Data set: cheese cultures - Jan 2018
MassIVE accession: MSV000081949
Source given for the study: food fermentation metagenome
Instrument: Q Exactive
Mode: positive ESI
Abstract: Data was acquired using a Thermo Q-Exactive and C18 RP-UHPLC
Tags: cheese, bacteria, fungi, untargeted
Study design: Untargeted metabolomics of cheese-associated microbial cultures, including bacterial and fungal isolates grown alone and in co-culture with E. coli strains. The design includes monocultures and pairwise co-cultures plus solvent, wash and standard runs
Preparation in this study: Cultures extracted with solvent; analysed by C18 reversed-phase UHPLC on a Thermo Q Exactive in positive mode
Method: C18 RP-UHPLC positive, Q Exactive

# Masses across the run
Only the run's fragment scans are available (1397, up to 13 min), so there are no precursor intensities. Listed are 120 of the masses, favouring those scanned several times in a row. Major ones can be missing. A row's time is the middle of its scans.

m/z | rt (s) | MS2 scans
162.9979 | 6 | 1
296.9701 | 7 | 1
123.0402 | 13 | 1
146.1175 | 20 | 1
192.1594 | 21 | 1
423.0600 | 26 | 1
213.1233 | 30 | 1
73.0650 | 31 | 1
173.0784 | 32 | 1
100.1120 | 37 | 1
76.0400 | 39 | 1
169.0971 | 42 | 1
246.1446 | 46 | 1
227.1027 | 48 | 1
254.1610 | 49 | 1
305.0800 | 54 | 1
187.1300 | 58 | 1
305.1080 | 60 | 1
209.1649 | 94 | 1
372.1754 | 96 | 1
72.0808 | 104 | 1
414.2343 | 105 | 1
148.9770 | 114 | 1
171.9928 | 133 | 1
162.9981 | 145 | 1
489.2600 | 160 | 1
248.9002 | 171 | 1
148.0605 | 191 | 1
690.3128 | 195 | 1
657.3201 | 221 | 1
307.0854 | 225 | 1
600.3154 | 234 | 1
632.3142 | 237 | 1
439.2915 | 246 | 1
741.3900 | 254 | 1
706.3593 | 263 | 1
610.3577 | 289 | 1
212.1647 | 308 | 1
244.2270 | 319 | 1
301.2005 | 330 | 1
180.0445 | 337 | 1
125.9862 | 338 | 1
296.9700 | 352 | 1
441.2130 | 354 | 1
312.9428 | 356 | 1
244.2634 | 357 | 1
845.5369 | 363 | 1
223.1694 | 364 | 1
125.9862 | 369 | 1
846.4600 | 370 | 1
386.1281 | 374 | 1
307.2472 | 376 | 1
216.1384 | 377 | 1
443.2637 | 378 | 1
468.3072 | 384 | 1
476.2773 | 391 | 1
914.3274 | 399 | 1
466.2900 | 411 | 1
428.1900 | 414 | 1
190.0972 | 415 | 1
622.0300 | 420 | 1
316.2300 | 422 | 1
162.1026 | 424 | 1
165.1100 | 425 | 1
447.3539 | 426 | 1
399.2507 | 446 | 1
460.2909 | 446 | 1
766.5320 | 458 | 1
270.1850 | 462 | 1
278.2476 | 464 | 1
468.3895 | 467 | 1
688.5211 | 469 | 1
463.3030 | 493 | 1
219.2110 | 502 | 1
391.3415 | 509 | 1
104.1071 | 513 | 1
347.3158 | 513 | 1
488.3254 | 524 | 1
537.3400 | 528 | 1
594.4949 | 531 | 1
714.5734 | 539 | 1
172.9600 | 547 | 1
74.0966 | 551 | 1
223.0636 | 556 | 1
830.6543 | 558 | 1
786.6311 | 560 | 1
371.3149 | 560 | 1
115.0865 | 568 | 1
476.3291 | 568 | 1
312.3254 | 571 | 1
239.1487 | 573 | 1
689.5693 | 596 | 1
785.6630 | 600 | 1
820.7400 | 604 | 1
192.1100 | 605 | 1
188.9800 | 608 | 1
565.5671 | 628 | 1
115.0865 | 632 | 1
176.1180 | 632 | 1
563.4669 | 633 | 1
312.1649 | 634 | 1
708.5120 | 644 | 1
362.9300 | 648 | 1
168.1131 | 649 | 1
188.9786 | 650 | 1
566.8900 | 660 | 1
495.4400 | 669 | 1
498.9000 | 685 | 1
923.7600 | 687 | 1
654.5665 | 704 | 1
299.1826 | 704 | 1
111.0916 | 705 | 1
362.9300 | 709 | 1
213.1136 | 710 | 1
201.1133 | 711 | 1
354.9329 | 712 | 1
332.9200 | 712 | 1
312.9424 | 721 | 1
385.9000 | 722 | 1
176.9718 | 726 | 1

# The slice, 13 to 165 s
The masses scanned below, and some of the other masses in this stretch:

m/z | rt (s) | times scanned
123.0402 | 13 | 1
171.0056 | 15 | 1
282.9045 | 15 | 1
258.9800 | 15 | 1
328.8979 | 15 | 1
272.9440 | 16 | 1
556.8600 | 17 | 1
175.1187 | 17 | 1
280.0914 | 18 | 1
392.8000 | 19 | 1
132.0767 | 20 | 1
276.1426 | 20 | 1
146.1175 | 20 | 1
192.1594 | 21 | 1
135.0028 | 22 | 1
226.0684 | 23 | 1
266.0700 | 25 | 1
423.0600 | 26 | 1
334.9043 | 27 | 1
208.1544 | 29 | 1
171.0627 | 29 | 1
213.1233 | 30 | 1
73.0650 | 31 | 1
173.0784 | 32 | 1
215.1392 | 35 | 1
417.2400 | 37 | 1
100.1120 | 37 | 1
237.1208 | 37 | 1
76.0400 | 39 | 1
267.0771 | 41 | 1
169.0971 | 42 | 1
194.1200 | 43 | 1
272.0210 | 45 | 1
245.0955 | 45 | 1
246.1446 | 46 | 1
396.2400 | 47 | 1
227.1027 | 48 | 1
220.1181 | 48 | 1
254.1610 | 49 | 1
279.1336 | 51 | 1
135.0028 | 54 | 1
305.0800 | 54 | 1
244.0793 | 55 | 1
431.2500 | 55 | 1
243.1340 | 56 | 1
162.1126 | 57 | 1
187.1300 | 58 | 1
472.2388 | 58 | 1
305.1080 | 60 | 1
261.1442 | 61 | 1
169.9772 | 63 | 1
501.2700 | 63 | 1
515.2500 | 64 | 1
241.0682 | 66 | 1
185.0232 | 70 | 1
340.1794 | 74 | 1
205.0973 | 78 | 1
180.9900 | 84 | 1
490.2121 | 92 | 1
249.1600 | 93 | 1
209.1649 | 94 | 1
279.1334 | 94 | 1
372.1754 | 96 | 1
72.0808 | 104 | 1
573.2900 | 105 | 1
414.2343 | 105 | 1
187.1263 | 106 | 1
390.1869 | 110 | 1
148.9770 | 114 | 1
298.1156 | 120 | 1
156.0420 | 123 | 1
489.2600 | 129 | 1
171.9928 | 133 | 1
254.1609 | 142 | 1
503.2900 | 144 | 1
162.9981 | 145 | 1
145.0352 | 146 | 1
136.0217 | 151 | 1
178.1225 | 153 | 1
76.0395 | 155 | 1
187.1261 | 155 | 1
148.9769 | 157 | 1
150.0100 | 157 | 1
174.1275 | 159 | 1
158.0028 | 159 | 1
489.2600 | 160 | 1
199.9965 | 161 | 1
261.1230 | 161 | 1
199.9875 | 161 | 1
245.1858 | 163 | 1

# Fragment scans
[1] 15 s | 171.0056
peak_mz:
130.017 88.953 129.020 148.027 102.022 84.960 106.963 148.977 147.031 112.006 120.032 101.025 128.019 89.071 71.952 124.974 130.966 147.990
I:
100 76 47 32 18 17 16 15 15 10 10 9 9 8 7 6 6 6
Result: Probably not a sample metabolite as such: calcium adduct ion, CaC2H8N2O3Na+.

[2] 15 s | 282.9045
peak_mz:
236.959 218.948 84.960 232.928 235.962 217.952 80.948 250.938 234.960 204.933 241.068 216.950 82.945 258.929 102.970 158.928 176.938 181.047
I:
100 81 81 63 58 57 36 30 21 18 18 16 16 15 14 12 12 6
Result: Reads as inorganic or metal-containing ion.

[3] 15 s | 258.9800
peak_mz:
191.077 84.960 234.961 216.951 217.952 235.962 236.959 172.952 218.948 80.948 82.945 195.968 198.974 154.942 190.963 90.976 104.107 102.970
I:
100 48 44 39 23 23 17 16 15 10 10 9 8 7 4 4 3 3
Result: Reads as inorganic or metal-containing ion.

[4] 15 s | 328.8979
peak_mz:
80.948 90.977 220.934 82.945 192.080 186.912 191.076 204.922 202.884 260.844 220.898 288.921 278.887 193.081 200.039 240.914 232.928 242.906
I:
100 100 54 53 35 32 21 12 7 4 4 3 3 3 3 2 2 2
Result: Reads as inorganic or metal-containing ion.

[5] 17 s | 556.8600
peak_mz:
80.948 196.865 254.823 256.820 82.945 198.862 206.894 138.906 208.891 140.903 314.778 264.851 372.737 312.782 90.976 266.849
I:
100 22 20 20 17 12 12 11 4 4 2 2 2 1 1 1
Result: Reads as inorganic or metal-containing ion.

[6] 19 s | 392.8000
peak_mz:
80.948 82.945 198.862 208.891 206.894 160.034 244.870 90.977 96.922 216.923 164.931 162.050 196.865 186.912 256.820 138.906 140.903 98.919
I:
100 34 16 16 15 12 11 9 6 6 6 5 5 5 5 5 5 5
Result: Reads as inorganic or metal-containing ion.

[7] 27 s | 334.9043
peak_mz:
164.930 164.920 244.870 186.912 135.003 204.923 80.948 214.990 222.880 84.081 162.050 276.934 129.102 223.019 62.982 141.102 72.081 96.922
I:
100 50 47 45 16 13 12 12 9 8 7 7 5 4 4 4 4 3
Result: Reads as inorganic or metal-containing ion.

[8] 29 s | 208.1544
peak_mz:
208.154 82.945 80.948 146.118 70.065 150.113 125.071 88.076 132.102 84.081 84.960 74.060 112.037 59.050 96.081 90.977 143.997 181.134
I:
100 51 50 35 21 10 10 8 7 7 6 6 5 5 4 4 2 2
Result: Likely formula C9H21NO4 ([M+H]+, ion C9H22NO4+).

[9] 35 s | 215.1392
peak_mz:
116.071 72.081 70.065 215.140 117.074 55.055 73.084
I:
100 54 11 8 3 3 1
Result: Neutral formula C10H18N2O3 ([M+H]+); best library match Valylproline, SMILES CC(C)C(N)C(=O)N1CCCC1C(=O)O. Class: Organic acids and derivatives > Carboxylic acids and derivatives.
Fragment ions:
  55.055 = C4H7+
  70.065 = C4H8N+ pyrrolinium (proline/pyrrolidine immonium)
  72.081 = C4H10N+ valine immonium
  116.071 = C5H10NO2+ (piece *N1CCCC1C(=O)O)
  215.140 = precursor

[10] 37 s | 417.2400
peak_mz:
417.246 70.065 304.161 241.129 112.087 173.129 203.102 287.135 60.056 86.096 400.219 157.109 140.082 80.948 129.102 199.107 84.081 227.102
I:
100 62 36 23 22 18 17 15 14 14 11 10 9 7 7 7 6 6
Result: By mass alone: 173.129 C8H17N2O2+, 157.109 C6H13N4O+, 140.082 C6H10N3O+, 129.102 C6H13N2O+, 112.087 C5H10N3+, 86.096 C5H12N+, 84.081 C5H10N+, 70.065 C4H8N+.

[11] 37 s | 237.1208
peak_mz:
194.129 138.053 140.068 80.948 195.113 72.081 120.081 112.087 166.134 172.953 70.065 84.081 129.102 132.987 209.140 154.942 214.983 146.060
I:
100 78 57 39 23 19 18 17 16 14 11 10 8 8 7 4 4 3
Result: Elutes with scan 9, and the two masses fit one molecule, C10H18N2O3, as [M+H]+ there and [M+Na]+ here. From this scan alone: By mass alone: 129.102 C6H13N2O+, 112.087 C5H10N3+, 84.081 C5H10N+, 72.081 C4H10N+, 70.065 C4H8N+.

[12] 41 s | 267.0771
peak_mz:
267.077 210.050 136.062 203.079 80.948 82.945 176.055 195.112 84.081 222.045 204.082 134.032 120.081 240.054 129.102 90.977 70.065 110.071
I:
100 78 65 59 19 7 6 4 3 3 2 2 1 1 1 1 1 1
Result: Tentative composition C10H16N2NaO3S+.

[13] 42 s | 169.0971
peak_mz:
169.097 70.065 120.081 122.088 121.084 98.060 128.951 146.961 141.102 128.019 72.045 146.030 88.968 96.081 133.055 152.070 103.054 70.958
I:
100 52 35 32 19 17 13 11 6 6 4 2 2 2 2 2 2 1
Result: Composition C8H13N2O2+; not identified further. This scan alone may not settle the call.

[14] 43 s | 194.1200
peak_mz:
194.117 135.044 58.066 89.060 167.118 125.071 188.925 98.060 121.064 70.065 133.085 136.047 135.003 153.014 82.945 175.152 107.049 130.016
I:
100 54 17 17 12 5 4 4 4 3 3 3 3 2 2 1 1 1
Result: Likely formula C11H15NO2 ([M+H]+, ion C11H16NO2+).
Fragment ions:
  58.066 = C3H8N+
  70.065 = C4H8N+
  98.060 = C5H8NO+
  121.064 = C8H9O+
  135.044 = C8H7O2+
  194.117 = precursor
Candidates for C11H15NO2 [M+H]+, with the chance of each:
  Butyl 4-aminobenzoate, CCCCOC(=O)c1ccc(N)cc1: 20%
  pentyl pyridine-4-carboxylate, CCCCCOC(=O)c1ccncc1: 4%
  something else: 76%

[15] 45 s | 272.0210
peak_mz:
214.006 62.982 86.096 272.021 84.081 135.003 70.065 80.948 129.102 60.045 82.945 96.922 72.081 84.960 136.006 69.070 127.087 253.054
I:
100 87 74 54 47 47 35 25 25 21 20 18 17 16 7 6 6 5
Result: By mass alone: 70.065 C4H8N+, 69.070 C5H9+, 60.045 C2H6NO+.

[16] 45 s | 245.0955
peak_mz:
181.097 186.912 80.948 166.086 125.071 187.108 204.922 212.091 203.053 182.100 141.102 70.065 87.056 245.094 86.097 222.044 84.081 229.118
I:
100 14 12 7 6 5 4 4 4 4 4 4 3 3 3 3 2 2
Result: Tentative composition C10H17N2O3S+.
Fragment ions:
  125.071 = C6H9N2O+
  166.086 = C9H12NO2+
  181.097 = C9H13N2O2+
  187.108 = C8H15N2O3+
  245.094 = precursor
Candidates for C10H16N2O3S [M+H]+, with the chance of each:
  Cyclo(L-Pro-OMet), C[S+]([O-])CCC1NC(=O)C2CCCN2C1=O: 49%
  something else: 51%

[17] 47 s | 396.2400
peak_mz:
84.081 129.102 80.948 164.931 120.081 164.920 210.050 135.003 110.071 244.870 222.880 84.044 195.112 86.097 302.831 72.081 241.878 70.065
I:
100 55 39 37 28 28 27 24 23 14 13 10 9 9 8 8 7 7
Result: By mass alone: 129.102 C6H13N2O+, 120.081 C8H10N+, 110.071 C5H8N3+, 86.097 C5H12N+, 84.081 C5H10N+, 84.044 C4H6NO+, 72.081 C4H10N+, 70.065 C4H8N+.

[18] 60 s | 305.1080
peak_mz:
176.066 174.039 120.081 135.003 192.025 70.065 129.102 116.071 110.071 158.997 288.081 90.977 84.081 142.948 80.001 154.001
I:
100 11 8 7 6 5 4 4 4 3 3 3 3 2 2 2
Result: Precursor loses C5H7NO3 to 176.066. Tentative formulas, best first: C12H22N2O3PS+, score 0.50; C13H22ClN2O2S+, score 0.09. The first would be C12H21N2O3PS as [M+H]+. Under C12H22N2O3PS+: fragments: 120.081 C8H10N+, 70.065 C4H8N+.

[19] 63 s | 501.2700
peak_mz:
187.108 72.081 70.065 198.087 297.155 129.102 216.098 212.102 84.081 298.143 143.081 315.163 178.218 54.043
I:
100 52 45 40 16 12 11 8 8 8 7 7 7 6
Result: By mass alone: 129.102 C6H13N2O+, 84.081 C5H10N+, 72.081 C4H10N+, 70.065 C4H8N+.

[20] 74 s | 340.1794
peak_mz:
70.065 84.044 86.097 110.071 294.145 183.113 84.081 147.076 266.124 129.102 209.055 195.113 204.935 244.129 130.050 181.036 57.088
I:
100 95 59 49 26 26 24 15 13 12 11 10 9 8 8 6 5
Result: By mass alone: 130.050 C5H8NO3+, 129.102 C6H13N2O+, 110.071 C5H8N3+, 86.097 C5H12N+, 84.081 C5H10N+, 84.044 C4H6NO+, 70.065 C4H8N+.

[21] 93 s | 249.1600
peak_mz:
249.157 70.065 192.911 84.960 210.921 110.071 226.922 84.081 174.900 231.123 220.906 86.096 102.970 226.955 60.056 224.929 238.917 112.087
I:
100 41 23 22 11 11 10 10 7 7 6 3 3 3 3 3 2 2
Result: By mass alone: 112.087 C5H10N3+, 86.096 C5H12N+, 84.081 C5H10N+, 70.065 C4H8N+.

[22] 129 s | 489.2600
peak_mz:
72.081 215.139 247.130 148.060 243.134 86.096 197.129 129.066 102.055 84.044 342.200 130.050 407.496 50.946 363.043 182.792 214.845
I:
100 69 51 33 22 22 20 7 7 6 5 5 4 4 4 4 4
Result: By mass alone: 129.066 C5H9N2O2+, 102.055 C4H8NO2+, 86.096 C5H12N+, 84.044 C4H6NO+, 72.081 C4H10N+.

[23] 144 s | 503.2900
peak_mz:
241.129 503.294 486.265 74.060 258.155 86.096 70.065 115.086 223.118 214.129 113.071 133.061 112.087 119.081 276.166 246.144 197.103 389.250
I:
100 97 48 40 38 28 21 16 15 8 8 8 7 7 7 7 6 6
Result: Precursor loses NH3 to 486.265. By mass alone: 119.081 C4H11N2O2+, 115.086 C5H11N2O+, 113.071 C5H9N2O+, 112.087 C5H10N3+, 86.096 C5H12N+, 74.060 C3H8NO+, 70.065 C4H8N+.

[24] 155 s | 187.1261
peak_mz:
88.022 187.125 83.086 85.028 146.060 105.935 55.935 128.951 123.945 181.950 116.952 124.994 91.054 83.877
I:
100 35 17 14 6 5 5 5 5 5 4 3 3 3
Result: [M+H]+ of C9H18N2S; a weak lead is 3-cyclohexyl-1,1-dimethylthiourea, CN(C)C(=S)NC1CCCCC1 or something close to it.
Fragment ions:
  83.086 = C6H11+
  88.022 = C3H6NS+
  187.125 = precursor
Candidates for C9H18N2S [M+H]+, with the chance of each:
  3-cyclohexyl-1,1-dimethylthiourea, CN(C)C(=S)NC1CCCCC1: 34%
  something else: 66%

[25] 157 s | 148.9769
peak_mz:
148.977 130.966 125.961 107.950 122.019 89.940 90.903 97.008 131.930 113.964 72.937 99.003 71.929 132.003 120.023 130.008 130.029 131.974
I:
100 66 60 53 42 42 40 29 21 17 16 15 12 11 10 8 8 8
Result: Reads as inorganic or metal-containing ion.

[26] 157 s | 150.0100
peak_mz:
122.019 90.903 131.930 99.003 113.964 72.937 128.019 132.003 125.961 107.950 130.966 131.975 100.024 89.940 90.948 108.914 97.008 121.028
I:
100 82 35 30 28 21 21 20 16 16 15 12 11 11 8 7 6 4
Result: Reads as inorganic or metal-containing ion.

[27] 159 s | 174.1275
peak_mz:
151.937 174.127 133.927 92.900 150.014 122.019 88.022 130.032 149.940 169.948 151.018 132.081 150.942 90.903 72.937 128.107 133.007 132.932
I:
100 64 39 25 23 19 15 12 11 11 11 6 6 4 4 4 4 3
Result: Tentative composition C12H16N+. Some main peaks are unassigned, so the spectrum may be mixed.

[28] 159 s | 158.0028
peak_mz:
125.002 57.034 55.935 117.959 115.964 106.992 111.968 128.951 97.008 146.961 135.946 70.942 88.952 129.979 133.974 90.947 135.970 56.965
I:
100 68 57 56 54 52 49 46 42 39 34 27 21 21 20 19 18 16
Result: Reads as inorganic or metal-containing ion.

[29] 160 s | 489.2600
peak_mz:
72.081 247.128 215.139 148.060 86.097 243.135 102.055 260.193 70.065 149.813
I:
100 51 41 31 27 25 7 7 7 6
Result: Tentative formulas, best first: C26H37N2O7+, score 0.56. Under C26H37N2O7+: assigned product ions: 247.128 C10H19N2O5+, 243.135 C11H19N2O4+, 215.139 C10H19N2O3+, 148.060 C5H10NO4+, 102.055 C4H8NO2+, 86.097 C5H12N+, 72.081 C4H10N+, 70.065 C4H8N+.

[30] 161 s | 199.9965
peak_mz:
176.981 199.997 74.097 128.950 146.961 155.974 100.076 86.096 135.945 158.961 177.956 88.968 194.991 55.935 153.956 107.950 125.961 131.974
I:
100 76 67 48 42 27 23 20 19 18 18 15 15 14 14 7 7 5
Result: Reads as inorganic or metal-containing ion.

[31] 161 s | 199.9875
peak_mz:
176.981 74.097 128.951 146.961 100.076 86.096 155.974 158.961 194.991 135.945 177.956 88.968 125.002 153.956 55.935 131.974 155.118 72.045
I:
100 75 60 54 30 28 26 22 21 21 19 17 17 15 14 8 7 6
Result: Reads as inorganic or metal-containing ion.

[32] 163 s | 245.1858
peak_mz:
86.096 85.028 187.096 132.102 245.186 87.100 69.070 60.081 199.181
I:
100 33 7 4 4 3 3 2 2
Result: [M+H]+ of C12H24N2O3; a weak lead is Leucylleucine, CC(C)CC(N)C(=O)NC(CC(C)C)C(=O)O or something close to it. Class: Carboxylic acids and derivatives.
Fragment ions:
  85.028 = C4H5O2+
  86.096 = C5H12N+
  132.102 = C6H14NO2+
  245.186 = precursor

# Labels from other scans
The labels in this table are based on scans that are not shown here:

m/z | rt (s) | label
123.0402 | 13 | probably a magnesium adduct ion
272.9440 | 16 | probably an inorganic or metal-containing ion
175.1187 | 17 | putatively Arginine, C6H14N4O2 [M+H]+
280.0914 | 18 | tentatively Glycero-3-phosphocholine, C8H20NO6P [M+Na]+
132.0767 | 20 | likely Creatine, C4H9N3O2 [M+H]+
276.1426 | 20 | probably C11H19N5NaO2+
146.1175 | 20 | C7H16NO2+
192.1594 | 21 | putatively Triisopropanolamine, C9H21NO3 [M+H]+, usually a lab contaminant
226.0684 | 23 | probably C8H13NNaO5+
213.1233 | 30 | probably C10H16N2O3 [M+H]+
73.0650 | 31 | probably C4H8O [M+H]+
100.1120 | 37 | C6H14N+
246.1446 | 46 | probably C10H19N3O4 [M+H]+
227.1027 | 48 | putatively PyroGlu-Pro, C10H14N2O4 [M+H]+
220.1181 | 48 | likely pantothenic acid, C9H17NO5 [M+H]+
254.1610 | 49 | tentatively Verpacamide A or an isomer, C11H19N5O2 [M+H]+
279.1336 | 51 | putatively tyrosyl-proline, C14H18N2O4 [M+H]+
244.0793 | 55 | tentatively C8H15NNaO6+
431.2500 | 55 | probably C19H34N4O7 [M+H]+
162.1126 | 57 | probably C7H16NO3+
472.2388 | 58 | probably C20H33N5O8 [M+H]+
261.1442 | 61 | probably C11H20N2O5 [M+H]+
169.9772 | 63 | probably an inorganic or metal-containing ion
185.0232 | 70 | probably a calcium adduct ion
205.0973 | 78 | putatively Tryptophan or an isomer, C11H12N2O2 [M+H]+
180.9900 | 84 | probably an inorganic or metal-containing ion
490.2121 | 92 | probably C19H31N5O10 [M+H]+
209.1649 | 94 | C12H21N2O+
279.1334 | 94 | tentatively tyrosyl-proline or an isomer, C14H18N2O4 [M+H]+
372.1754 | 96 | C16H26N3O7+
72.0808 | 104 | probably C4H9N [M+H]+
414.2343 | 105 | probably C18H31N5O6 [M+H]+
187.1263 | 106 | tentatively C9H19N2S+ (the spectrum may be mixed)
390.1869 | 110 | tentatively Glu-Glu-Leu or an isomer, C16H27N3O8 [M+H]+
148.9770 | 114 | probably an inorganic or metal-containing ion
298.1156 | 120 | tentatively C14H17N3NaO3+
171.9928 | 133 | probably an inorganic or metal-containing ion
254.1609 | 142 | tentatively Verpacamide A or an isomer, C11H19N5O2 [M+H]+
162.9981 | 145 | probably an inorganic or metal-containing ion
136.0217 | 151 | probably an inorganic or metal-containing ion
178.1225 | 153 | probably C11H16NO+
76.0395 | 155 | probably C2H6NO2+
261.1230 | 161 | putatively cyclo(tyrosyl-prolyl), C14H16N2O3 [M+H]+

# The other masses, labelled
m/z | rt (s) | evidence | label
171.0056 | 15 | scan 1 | probably a calcium adduct ion
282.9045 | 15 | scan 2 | probably an inorganic or metal-containing ion
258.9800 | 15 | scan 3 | probably an inorganic or metal-containing ion
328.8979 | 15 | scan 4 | probably an inorganic or metal-containing ion
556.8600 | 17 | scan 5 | probably an inorganic or metal-containing ion
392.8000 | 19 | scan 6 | probably an inorganic or metal-containing ion
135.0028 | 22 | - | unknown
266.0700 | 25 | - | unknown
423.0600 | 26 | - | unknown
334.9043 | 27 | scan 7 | probably an inorganic or metal-containing ion
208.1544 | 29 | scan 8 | probably C9H21NO4 [M+H]+
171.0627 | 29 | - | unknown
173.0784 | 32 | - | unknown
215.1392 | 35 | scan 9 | putatively Valylproline, C10H18N2O3 [M+H]+
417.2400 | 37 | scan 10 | unknown
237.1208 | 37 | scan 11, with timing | probably [M+Na]+ of the molecule that gives 215.1392 (putatively Valylproline)
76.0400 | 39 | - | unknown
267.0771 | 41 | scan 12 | tentatively C10H16N2NaO3S+
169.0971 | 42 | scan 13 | probably C8H13N2O2+
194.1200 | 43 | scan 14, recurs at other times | probably C11H15NO2 [M+H]+ (perhaps background, or a peak's tail)
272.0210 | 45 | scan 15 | unknown
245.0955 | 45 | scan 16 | tentatively C10H17N2O3S+
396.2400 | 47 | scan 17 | unknown
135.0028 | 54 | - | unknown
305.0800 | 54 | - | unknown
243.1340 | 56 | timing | probably [M+H-H2O]+ of the molecule that gives 261.1442 (C11H20N2O5)
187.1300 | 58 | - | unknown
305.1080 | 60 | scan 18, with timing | probably [M+2Na-H]+ of the molecule that gives 261.1442 (C11H20N2O5)
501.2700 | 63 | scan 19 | unknown
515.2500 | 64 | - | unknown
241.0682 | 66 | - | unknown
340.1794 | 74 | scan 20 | unknown
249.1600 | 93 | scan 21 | unknown
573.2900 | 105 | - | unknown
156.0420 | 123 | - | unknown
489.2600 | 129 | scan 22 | unknown
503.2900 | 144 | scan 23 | unknown
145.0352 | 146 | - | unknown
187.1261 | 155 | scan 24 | tentatively 3-cyclohexyl-1,1-dimethylthiourea or an isomer, C9H18N2S [M+H]+
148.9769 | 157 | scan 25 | probably an inorganic or metal-containing ion
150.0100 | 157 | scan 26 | probably an inorganic or metal-containing ion
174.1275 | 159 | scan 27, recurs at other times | tentatively C12H16N+ (the spectrum may be mixed) (perhaps background, or a peak's tail)
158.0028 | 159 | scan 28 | probably an inorganic or metal-containing ion
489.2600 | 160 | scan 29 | unknown
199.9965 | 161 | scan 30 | probably an inorganic or metal-containing ion
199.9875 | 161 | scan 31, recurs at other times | probably an inorganic or metal-containing ion (perhaps background, or a peak's tail)
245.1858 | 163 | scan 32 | tentatively Leucylleucine or an isomer, C12H24N2O3 [M+H]+

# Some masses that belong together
- At 35 s, 2 masses probably come from one molecule, putatively Valylproline (C10H18N2O3): 215.1392 [M+H]+ and 237.1208 [M+Na]+.
- At 61 s, 3 masses probably come from one molecule, C11H20N2O5: 261.1442 [M+H]+, 243.1340 [M+H-H2O]+ and 305.1080 [M+2Na-H]+.